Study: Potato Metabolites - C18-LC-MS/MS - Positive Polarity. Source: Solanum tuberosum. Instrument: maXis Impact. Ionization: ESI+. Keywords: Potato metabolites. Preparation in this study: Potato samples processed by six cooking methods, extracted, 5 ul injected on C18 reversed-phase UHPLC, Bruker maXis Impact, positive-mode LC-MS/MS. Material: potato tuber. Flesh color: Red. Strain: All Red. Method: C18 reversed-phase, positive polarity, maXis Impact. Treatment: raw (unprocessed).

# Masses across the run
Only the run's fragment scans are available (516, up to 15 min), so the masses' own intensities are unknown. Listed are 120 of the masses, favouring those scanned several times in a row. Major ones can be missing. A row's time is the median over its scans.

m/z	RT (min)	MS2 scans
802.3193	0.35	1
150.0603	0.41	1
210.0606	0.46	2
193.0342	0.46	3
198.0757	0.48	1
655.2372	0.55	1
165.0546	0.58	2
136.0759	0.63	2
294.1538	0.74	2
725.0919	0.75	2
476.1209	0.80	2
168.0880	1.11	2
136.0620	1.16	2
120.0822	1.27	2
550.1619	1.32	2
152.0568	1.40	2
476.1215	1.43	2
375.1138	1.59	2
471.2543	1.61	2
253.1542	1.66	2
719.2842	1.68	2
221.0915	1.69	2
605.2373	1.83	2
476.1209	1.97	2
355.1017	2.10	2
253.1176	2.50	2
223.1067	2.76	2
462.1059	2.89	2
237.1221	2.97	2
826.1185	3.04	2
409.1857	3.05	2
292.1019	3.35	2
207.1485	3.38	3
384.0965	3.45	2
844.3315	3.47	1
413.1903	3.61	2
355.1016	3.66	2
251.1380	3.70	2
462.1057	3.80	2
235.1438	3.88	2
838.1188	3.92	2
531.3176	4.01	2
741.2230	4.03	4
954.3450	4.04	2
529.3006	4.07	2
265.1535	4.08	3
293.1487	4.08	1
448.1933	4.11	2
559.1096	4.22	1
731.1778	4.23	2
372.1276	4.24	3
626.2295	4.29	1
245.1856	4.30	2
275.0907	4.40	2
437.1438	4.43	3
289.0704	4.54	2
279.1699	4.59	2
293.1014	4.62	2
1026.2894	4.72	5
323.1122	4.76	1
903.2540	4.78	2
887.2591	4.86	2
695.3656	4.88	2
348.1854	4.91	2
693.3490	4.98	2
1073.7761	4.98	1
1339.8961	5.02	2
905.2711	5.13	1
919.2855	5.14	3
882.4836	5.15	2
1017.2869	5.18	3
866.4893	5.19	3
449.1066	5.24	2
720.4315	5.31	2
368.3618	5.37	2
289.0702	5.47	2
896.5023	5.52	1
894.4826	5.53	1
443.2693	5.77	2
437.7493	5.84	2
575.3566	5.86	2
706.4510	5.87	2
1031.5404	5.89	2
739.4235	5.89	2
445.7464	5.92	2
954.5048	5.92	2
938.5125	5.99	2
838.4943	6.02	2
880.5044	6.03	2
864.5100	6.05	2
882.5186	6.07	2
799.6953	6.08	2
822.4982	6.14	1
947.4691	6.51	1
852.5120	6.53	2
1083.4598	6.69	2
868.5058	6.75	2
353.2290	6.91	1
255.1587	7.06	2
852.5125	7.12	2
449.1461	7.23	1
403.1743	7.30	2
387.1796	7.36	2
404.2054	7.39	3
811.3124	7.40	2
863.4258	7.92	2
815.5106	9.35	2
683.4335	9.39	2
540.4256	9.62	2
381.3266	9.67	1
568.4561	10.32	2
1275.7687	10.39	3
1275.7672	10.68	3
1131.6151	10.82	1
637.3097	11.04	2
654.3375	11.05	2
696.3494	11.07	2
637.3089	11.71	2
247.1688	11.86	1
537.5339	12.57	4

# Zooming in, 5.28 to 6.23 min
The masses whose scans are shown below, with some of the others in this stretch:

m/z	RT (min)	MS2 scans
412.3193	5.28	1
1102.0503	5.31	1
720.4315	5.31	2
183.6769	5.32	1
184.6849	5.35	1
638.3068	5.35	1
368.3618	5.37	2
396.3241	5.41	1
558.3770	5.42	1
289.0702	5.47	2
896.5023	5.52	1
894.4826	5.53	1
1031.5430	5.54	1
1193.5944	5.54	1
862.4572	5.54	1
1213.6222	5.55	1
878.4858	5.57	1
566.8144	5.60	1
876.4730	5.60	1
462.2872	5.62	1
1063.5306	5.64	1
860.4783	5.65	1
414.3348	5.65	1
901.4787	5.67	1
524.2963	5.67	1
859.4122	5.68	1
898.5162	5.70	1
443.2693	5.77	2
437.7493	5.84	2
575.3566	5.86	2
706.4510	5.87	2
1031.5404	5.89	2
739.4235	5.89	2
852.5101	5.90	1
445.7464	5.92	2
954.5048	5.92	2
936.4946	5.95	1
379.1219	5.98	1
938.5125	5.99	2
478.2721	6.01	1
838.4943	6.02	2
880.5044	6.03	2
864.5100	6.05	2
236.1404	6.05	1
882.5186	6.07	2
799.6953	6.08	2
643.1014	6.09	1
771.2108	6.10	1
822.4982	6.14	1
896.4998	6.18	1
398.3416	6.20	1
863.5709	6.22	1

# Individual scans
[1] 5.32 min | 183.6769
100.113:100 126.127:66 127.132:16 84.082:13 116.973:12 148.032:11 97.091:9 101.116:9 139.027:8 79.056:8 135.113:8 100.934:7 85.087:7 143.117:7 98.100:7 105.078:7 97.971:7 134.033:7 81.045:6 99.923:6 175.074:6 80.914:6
No formula scored well. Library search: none.

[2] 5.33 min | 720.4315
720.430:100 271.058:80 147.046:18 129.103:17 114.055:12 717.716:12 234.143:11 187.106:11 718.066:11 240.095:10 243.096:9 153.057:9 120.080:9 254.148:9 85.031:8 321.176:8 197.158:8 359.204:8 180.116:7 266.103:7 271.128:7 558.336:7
Small ions: 129.103 C6H13N2O+, 120.080 C8H10N+, 114.055 C5H8NO2+. No formula scored well. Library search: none.

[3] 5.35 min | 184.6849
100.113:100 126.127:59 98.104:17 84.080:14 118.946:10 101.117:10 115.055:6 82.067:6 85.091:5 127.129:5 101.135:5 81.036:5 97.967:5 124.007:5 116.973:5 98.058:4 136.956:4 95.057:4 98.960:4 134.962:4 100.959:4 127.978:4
No formula scored well. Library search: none.

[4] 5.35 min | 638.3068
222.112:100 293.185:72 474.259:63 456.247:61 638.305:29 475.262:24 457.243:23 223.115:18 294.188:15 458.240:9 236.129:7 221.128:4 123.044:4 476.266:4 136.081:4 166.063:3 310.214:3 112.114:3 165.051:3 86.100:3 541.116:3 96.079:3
Ion C34H44N3O9+, likely [M+H]+ of C34H43N3O9; structure open. (p = 0.89).
Structure candidates for C34H43N3O9 [M+H]+, most likely first: O=C(CCc1ccc(O)c(O)c1)NCCCCN(CCCNC(=O)CCc1ccc(O)c(O)c1)C(=O)CCc1ccc(O)c(O)c1 0.55; O=C(CCc1ccc(O)c(O)c1)NCCCNCCCCN(C(=O)CCc1ccc(O)c(O)c1)C(=O)CCc1ccc(O)c(O)c1 (in silico) 0.03; none of these 0.42
Annotated peaks: 638.305: C34H44N3O9+ precursor; 474.259: C25H36N3O6+; 458.240: C22H36NO9+; 457.243: C23H37O9+; 456.247: C25H34N3O5+; 293.185: C16H25N2O3+; 236.129: C13H18NO3+; 222.112: C12H16NO3+; 221.128: C12H17N2O2+; 123.044: C7H7O2+

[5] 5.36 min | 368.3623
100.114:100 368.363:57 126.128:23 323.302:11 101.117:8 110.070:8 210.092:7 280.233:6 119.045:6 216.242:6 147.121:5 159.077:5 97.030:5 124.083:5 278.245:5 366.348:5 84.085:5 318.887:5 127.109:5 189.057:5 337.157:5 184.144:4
Ion formula probably C22H46N3O+. A better scan would help confirm this. Much of the strong signal is not assigned to this ion.

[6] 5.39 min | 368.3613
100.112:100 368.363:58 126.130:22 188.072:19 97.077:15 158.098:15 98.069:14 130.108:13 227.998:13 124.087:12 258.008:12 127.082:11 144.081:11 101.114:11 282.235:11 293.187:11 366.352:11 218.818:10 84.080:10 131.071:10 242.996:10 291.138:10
Ion formula probably C22H46N3O+. A better scan would help confirm this.

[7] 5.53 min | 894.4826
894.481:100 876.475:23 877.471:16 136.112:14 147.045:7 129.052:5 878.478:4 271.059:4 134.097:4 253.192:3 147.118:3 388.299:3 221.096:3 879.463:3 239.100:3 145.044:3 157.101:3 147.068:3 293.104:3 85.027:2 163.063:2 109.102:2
Precursor loses H2O to 876.475. Small ions: 157.101 C12H13+, 147.118 C11H15+, 136.112 C9H14N+, 134.097 C9H12N+. No formula scored well. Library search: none.

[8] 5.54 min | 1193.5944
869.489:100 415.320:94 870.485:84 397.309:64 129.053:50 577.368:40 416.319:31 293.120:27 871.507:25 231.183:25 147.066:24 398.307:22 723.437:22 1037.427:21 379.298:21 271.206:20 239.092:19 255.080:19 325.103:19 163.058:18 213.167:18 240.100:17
Ion C57H93O26+, likely [M+H-H2O]+ of C57H94O27; structure open. (p = 0.84).
Structure candidates, most likely first: CC(CCC1(O)OC2CC3C4CC=C5CC(OC6OC(CO)C(OC7OC(C)C(O)C(O)C7O)C(O)C6OC6OC(C)C(O)C(O)C6O)CCC5(C)C4CCC3(C)C2C1C)COC1OC(COC2OC(CO)C(O)C(O)C2O)C(O)C(O)C1O as [M+H-H2O]+ 0.06; CC(CCC1(O)OC2CC3C4CC=C5CC(OC6OC(CO)C(OC7OC(CO)C(O)C(OC8OC(C)C(O)C(O)C8O)C7O)C(O)C6OC6OC(C)C(O)C(O)C6O)CCC5(C)C4CCC3(C)C2C1C)COC1OC(CO)C(O)C(O)C1O as [M+H-H2O]+ 0.06; CC1=C(CCC(C)COC2OC(CO)C(O)C(O)C2O)OC2CC3C4CC=C5CC(OC6OC(CO)C(O)C(OC7OC(C)C(OC8OC(CO)C(O)C(O)C8O)C(O)C7O)C6OC6OC(C)C(O)C(O)C6O)CCC5(C)C4CCC3(C)C12 as [M+H]+ 0.05; CC1=C(CCC(C)COC2OC(COC3OC(CO)C(O)C(O)C3O)C(O)C(O)C2O)OC2CC3C4CC=C5CC(OC6OC(CO)C(OC7OC(C)C(O)C(O)C7O)C(O)C6OC6OC(C)C(O)C(O)C6O)CCC5(C)C4CCC3(C)C12 as [M+H]+ 0.04; none of these 0.79
Annotated peaks: 870.485: C41H74O19+•; 869.489: C45H73O16+; 723.437: C32H67O17+; 415.320: C27H43O3+; 397.309: C27H41O2+; 379.298: C27H39O+; 271.206: C19H27O+; 255.080: C19H11O+; 240.100: C12H16O5+•; 239.092: C12H15O5+; 147.066: C6H11O4+

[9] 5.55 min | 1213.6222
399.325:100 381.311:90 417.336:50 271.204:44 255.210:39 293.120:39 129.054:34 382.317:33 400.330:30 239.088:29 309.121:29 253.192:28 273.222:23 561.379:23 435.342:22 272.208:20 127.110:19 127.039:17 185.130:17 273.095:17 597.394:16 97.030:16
Ion formula probably C57H97O27+. A better scan would help confirm this.

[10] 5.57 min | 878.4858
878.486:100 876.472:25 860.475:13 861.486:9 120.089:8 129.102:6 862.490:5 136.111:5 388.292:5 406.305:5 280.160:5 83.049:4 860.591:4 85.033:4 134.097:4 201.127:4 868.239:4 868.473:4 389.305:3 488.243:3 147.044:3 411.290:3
Precursor loses H2O to 860.475. Small ions: 134.097 C9H12N+. No formula scored well. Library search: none.

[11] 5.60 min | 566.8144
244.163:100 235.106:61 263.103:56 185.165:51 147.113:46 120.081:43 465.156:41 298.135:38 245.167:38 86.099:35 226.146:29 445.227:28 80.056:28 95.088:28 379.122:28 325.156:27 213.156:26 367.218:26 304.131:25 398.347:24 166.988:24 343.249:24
Small ions: 120.081 C8H10N+. Often a marker: 120.081 (phenylalanine immonium); isomers are possible. No formula scored well. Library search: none.

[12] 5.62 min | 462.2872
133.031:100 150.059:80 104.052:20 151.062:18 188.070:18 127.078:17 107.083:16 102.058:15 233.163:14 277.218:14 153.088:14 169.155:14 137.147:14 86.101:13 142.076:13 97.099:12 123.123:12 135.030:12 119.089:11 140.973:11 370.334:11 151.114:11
Ion formula probably C23H44NO6S+. A better scan would help confirm this. (p = 0.77).
Annotated peaks: 188.070: C11H10NO2+; 150.059: C5H12NO2S+; 133.031: C5H9O2S+; 119.089: C6H15S+; 104.052: C4H10NS+

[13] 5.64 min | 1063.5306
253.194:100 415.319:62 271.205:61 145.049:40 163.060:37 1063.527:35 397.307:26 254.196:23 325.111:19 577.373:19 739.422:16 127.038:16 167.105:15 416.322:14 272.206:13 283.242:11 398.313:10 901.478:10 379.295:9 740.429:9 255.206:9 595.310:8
[M+H-H2O]+ of C51H84O24; a weak lead is CC(CCC1(O)OC2CC3C4CC=C5CC(OC6OC(CO)C(OC7OC(CO)C(O)C(O)C7OC7OC(CO)C(O)C(O)C7O)C(O)C6O)CCC5(C)C4CCC3(C)C2C1C)COC1OC(CO)C(O)C(O)C1O or something close to it. (p = 0.51). Likely class: Steroids and steroid derivatives.
Annotated peaks: 1063.527: C51H83O23+ precursor; 901.478: C45H73O18+; 739.422: C39H63O13+; 595.310: C31H47O11+; 415.319: C27H43O3+; 397.307: C27H41O2+; 325.111: C12H21O10+; 283.242: C21H31+; 271.205: C19H27O+; 253.194: C19H25+; 163.060: C6H11O5+; 145.049: C6H9O4+; 127.038: C6H7O3+

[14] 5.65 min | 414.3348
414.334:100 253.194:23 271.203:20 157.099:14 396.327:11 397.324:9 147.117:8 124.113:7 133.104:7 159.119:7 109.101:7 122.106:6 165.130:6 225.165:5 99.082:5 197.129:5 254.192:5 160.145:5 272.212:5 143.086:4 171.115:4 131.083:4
Composition C27H44NO2+; not identified further. A better scan would help confirm this.

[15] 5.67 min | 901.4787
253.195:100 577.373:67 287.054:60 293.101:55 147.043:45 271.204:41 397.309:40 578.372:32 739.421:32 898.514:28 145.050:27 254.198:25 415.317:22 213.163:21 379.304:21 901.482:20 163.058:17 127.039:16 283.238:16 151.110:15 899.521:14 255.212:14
Ion formula probably C45H73O18+. (p = 0.77).
Annotated peaks: 901.482: C45H73O18+ precursor; 739.421: C39H63O13+; 577.373: C33H53O8+; 397.309: C27H41O2+; 379.304: C20H43O6+; 293.101: C15H17O6+; 287.054: C15H11O6+; 271.204: C19H27O+; 255.212: C19H27+; 253.195: C19H25+; 213.163: C16H21+; 147.043: C9H7O2+; 145.050: C6H9O4+; 127.039: C6H7O3+

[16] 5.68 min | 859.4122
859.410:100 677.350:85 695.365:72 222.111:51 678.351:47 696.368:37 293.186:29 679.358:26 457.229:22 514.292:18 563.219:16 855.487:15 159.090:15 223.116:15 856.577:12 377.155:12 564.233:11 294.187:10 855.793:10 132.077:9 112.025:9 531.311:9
No formula scored well. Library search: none.

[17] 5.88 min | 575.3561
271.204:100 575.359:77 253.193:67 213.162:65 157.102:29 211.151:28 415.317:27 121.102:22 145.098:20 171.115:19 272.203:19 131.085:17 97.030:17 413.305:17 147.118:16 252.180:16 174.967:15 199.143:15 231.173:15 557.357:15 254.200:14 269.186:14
Ion formula probably C33H51O8+. A better scan would help confirm this.

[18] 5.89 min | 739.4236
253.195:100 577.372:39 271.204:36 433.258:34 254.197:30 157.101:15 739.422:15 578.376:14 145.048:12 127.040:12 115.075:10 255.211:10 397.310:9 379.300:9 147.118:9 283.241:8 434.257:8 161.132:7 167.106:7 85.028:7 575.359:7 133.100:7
[M+H-H2O]+ of C39H64O14; a weak lead is CC(CCC1(O)OC2CC3C4CC=C5CC(OC6OC(CO)C(O)C(O)C6O)CCC5(C)C4CCC3(C)C2C1C)COC1OC(CO)C(O)C(O)C1O or something close to it. (p = 0.51). Likely class: Steroids and steroid derivatives.
Structure candidates, most likely first: CC(CCC1(O)OC2CC3C4CC=C5CC(OC6OC(CO)C(O)C(O)C6O)CCC5(C)C4CCC3(C)C2C1C)COC1OC(CO)C(O)C(O)C1O as [M+H-H2O]+ 0.13; Funkioside C, CC1CCC2(OC1)OC1CC3C4CC=C5CC(OC6OC(CO)C(OC7OC(CO)C(O)C(O)C7O)C(O)C6O)CCC5(C)C4CCC3(C)C1C2C as [M+H]+ 0.13; Melongoside F, CC1CCC2(OC1)OC1CC3C4CC=C5CC(OC6OC(CO)C(O)C(O)C6OC6OC(CO)C(O)C(O)C6O)CCC5(C)C4CCC3(C)C1C2C as [M+H]+ 0.07; CC1CCC2(OC1)OC1CC3C4CC=C5CC(OC6OC(CO)C(O)C(OC7OC(CO)C(O)C(O)C7O)C6O)CCC5(C)C4CCC3(C)C1C2C as [M+H]+ 0.04; none of these 0.63
Annotated peaks: 739.422: C39H63O13+ precursor; 577.372: C33H53O8+; 575.359: C33H51O8+; 433.258: C25H37O6+; 397.310: C27H41O2+; 379.300: C27H39O+; 283.241: C21H31+; 271.204: C19H27O+; 255.211: C19H27+; 253.195: C19H25+; 167.106: C10H15O2+; 161.132: C12H17+; 157.101: C12H13+; 145.048: C6H9O4+; 127.040: C6H7O3+; 115.075: C6H11O2+; 85.028: C4H5O2+

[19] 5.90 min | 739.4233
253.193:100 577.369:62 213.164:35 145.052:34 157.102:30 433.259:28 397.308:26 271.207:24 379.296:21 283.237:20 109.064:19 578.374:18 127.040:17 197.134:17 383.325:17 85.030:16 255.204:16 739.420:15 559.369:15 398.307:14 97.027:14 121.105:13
Ion formula probably C39H63O13+. A better scan would help confirm this.

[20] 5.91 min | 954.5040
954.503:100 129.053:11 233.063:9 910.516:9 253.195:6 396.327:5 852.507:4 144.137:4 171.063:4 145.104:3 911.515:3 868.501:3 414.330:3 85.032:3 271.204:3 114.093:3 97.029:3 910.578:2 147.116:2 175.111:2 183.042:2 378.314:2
Composition C48H76NO18+; not identified further. A better scan would help confirm this.

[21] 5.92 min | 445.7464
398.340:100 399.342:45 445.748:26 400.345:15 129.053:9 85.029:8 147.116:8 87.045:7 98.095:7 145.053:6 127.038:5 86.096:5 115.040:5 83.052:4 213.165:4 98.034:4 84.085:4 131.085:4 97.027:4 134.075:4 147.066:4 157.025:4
Small ions: 87.045 C4H7O2+, 85.029 C4H5O2+. No formula scored well. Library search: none.

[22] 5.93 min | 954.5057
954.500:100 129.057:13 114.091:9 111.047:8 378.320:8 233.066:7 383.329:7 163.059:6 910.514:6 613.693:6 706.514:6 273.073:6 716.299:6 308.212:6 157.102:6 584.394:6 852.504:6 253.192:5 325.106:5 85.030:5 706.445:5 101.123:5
Ion C48H76NO18+, likely [M+H]+ of C48H75NO18; structure open. (p = 0.87). Likely class: Steroids and steroid derivatives. A better scan would help confirm this.
Annotated peaks: 954.500: C48H76NO18+ precursor; 910.514: C47H76NO16+; 584.394: C35H54NO6+; 383.329: C27H43O+; 378.320: C20H44NO5+; 325.106: C19H17O5+; 308.212: C22H28O+•; 233.066: C9H13O7+; 163.059: C6H11O5+; 129.057: C9H7N+•; 114.091: C6H12NO+

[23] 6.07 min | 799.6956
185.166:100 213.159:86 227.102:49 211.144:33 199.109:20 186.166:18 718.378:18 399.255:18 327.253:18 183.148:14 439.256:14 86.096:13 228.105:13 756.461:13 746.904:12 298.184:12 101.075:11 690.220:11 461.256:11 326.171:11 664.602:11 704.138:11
Small ions: 86.096 C5H12N+. No formula scored well. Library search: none.

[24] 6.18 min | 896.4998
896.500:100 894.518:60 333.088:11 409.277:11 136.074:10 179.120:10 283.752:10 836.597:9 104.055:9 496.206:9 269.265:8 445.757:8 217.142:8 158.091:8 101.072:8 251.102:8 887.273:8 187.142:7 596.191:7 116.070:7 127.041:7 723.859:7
Small ions: 116.070 C5H10NO2+. No formula scored well. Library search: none.

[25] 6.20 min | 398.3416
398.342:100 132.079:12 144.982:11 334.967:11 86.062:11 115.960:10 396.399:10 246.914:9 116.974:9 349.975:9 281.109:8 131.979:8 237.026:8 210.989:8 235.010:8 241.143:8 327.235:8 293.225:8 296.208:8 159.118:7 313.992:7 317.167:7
Ion formula probably C27H44NO+.

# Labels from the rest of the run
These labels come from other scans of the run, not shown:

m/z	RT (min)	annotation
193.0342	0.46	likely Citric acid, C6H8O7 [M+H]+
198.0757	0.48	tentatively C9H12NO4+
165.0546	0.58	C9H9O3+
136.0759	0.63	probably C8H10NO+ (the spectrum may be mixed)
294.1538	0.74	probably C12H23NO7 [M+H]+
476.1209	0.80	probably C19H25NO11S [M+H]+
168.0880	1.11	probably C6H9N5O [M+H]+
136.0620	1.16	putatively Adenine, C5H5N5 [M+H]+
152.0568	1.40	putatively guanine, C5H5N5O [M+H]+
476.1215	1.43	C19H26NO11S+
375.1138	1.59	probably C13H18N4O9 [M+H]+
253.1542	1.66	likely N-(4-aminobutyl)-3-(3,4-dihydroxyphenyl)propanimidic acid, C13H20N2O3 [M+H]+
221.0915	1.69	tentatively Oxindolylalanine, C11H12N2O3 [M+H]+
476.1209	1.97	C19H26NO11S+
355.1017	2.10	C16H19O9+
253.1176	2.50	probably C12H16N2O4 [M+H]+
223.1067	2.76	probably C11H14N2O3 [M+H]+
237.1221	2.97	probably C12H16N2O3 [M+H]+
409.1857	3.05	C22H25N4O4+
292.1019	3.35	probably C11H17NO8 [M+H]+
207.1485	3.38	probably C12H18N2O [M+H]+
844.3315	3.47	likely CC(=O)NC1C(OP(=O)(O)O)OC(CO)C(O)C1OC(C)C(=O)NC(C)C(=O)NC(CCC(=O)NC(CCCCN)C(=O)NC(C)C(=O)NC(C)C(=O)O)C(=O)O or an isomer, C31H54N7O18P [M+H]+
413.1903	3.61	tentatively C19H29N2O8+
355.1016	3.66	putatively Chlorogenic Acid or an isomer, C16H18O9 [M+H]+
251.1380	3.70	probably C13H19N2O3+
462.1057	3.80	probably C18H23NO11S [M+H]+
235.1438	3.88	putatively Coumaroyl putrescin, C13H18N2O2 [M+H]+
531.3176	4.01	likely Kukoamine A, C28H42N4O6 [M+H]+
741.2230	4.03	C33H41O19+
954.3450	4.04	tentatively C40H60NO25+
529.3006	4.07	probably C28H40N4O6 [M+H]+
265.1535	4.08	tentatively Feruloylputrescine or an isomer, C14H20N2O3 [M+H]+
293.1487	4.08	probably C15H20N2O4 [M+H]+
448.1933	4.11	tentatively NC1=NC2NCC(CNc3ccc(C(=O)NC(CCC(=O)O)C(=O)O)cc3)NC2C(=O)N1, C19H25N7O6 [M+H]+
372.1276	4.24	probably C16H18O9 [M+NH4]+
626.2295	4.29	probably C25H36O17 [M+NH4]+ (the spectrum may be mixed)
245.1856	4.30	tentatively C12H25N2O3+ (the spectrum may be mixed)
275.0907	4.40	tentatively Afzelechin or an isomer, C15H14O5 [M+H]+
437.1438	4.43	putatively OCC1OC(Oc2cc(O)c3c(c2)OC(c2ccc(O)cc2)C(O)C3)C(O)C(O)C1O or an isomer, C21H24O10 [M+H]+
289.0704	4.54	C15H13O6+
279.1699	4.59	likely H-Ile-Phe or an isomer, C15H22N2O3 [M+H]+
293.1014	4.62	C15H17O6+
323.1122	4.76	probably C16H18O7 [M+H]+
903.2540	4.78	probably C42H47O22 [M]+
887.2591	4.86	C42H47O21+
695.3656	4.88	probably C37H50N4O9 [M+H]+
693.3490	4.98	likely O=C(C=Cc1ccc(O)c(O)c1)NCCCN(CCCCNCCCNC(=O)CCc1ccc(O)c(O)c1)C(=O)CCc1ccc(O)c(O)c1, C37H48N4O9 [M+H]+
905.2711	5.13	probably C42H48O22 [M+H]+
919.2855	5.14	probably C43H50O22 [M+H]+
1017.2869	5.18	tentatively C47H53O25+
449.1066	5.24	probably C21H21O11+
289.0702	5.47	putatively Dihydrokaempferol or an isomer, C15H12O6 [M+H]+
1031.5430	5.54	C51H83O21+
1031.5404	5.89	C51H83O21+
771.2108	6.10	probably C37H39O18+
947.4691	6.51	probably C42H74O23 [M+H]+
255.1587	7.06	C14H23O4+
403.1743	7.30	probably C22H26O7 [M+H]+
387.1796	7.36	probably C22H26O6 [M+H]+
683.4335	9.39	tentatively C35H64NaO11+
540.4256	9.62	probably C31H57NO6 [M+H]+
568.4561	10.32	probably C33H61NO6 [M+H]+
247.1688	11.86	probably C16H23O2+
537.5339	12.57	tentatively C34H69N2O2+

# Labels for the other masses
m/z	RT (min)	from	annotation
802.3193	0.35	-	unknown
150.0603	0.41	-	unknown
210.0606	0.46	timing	probably [M+NH4]+ of the molecule that gives 193.0342 (likely Citric acid)
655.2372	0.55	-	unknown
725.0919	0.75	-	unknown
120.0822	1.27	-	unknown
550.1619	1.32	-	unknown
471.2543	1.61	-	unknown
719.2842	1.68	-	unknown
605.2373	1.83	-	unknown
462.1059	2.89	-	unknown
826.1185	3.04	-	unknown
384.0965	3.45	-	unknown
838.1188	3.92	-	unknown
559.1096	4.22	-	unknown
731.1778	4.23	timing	probably [2M+Na]+ of the molecule that gives 372.1276 (C16H18O9)
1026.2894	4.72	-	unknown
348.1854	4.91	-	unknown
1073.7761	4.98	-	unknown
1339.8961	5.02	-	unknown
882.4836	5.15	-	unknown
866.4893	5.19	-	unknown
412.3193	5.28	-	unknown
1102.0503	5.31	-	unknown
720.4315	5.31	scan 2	unknown
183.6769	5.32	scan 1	unknown
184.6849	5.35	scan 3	unknown
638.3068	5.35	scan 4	probably C34H43N3O9 [M+H]+
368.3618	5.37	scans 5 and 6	tentatively C22H46N3O+ (the spectrum may be mixed)
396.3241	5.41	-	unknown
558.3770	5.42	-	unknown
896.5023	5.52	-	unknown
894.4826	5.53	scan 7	unknown
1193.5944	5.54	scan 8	probably C57H94O27 [M+H-H2O]+
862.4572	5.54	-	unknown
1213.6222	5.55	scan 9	tentatively C57H97O27+
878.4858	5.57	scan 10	unknown
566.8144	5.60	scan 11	unknown
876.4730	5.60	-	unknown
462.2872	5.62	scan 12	tentatively C23H44NO6S+
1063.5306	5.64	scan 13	tentatively CC(CCC1(O)OC2CC3C4CC=C5CC(OC6OC(CO)C(OC7OC(CO)C(O)C(O)C7OC7OC(CO)C(O)C(O)C7O)C(O)C6O)CCC5(C)C4CCC3(C)C2C1C)COC1OC(CO)C(O)C(O)C1O or an isomer, C51H84O24 [M+H-H2O]+
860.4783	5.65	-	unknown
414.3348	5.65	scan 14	probably C27H44NO2+
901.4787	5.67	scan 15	tentatively C45H73O18+
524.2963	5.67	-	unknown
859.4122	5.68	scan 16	unknown
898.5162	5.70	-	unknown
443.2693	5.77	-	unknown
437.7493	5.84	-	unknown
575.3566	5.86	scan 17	tentatively C33H51O8+
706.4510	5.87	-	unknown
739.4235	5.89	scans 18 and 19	tentatively CC(CCC1(O)OC2CC3C4CC=C5CC(OC6OC(CO)C(O)C(O)C6O)CCC5(C)C4CCC3(C)C2C1C)COC1OC(CO)C(O)C(O)C1O or an isomer, C39H64O14 [M+H-H2O]+
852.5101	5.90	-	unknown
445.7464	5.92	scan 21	unknown
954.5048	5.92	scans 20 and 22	probably C48H75NO18 [M+H]+
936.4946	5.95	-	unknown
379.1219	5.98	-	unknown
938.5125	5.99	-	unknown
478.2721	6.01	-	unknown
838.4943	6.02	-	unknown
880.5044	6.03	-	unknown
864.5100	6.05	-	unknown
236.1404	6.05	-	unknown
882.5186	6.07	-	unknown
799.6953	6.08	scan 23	unknown
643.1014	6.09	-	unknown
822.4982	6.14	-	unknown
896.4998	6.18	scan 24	unknown
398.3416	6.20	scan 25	tentatively C27H44NO+
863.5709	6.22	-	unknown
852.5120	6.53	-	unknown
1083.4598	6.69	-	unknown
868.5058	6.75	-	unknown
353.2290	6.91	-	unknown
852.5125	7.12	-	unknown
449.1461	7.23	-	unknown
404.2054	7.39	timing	probably [M+NH4]+ of the molecule that gives 387.1796 (C22H26O6)
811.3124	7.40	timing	probably [2M+K]+ of the molecule that gives 387.1796 (C22H26O6)
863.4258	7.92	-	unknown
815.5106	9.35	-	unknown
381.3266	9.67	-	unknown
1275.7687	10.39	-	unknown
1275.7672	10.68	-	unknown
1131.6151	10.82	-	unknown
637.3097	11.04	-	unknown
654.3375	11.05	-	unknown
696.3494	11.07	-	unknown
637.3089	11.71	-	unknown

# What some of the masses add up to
- At 0.46 min, 2 masses probably come from one molecule, likely Citric acid (C6H8O7): 193.0342 [M+H]+ and 210.0606 [M+NH4]+.
- At 4.24 min, 2 masses probably come from one molecule, C16H18O9: 372.1276 [M+NH4]+ and 731.1778 [2M+Na]+.
- At 7.36 min, 3 masses probably come from one molecule, C22H26O6: 387.1796 [M+H]+, 404.2054 [M+NH4]+ and 811.3124 [2M+K]+.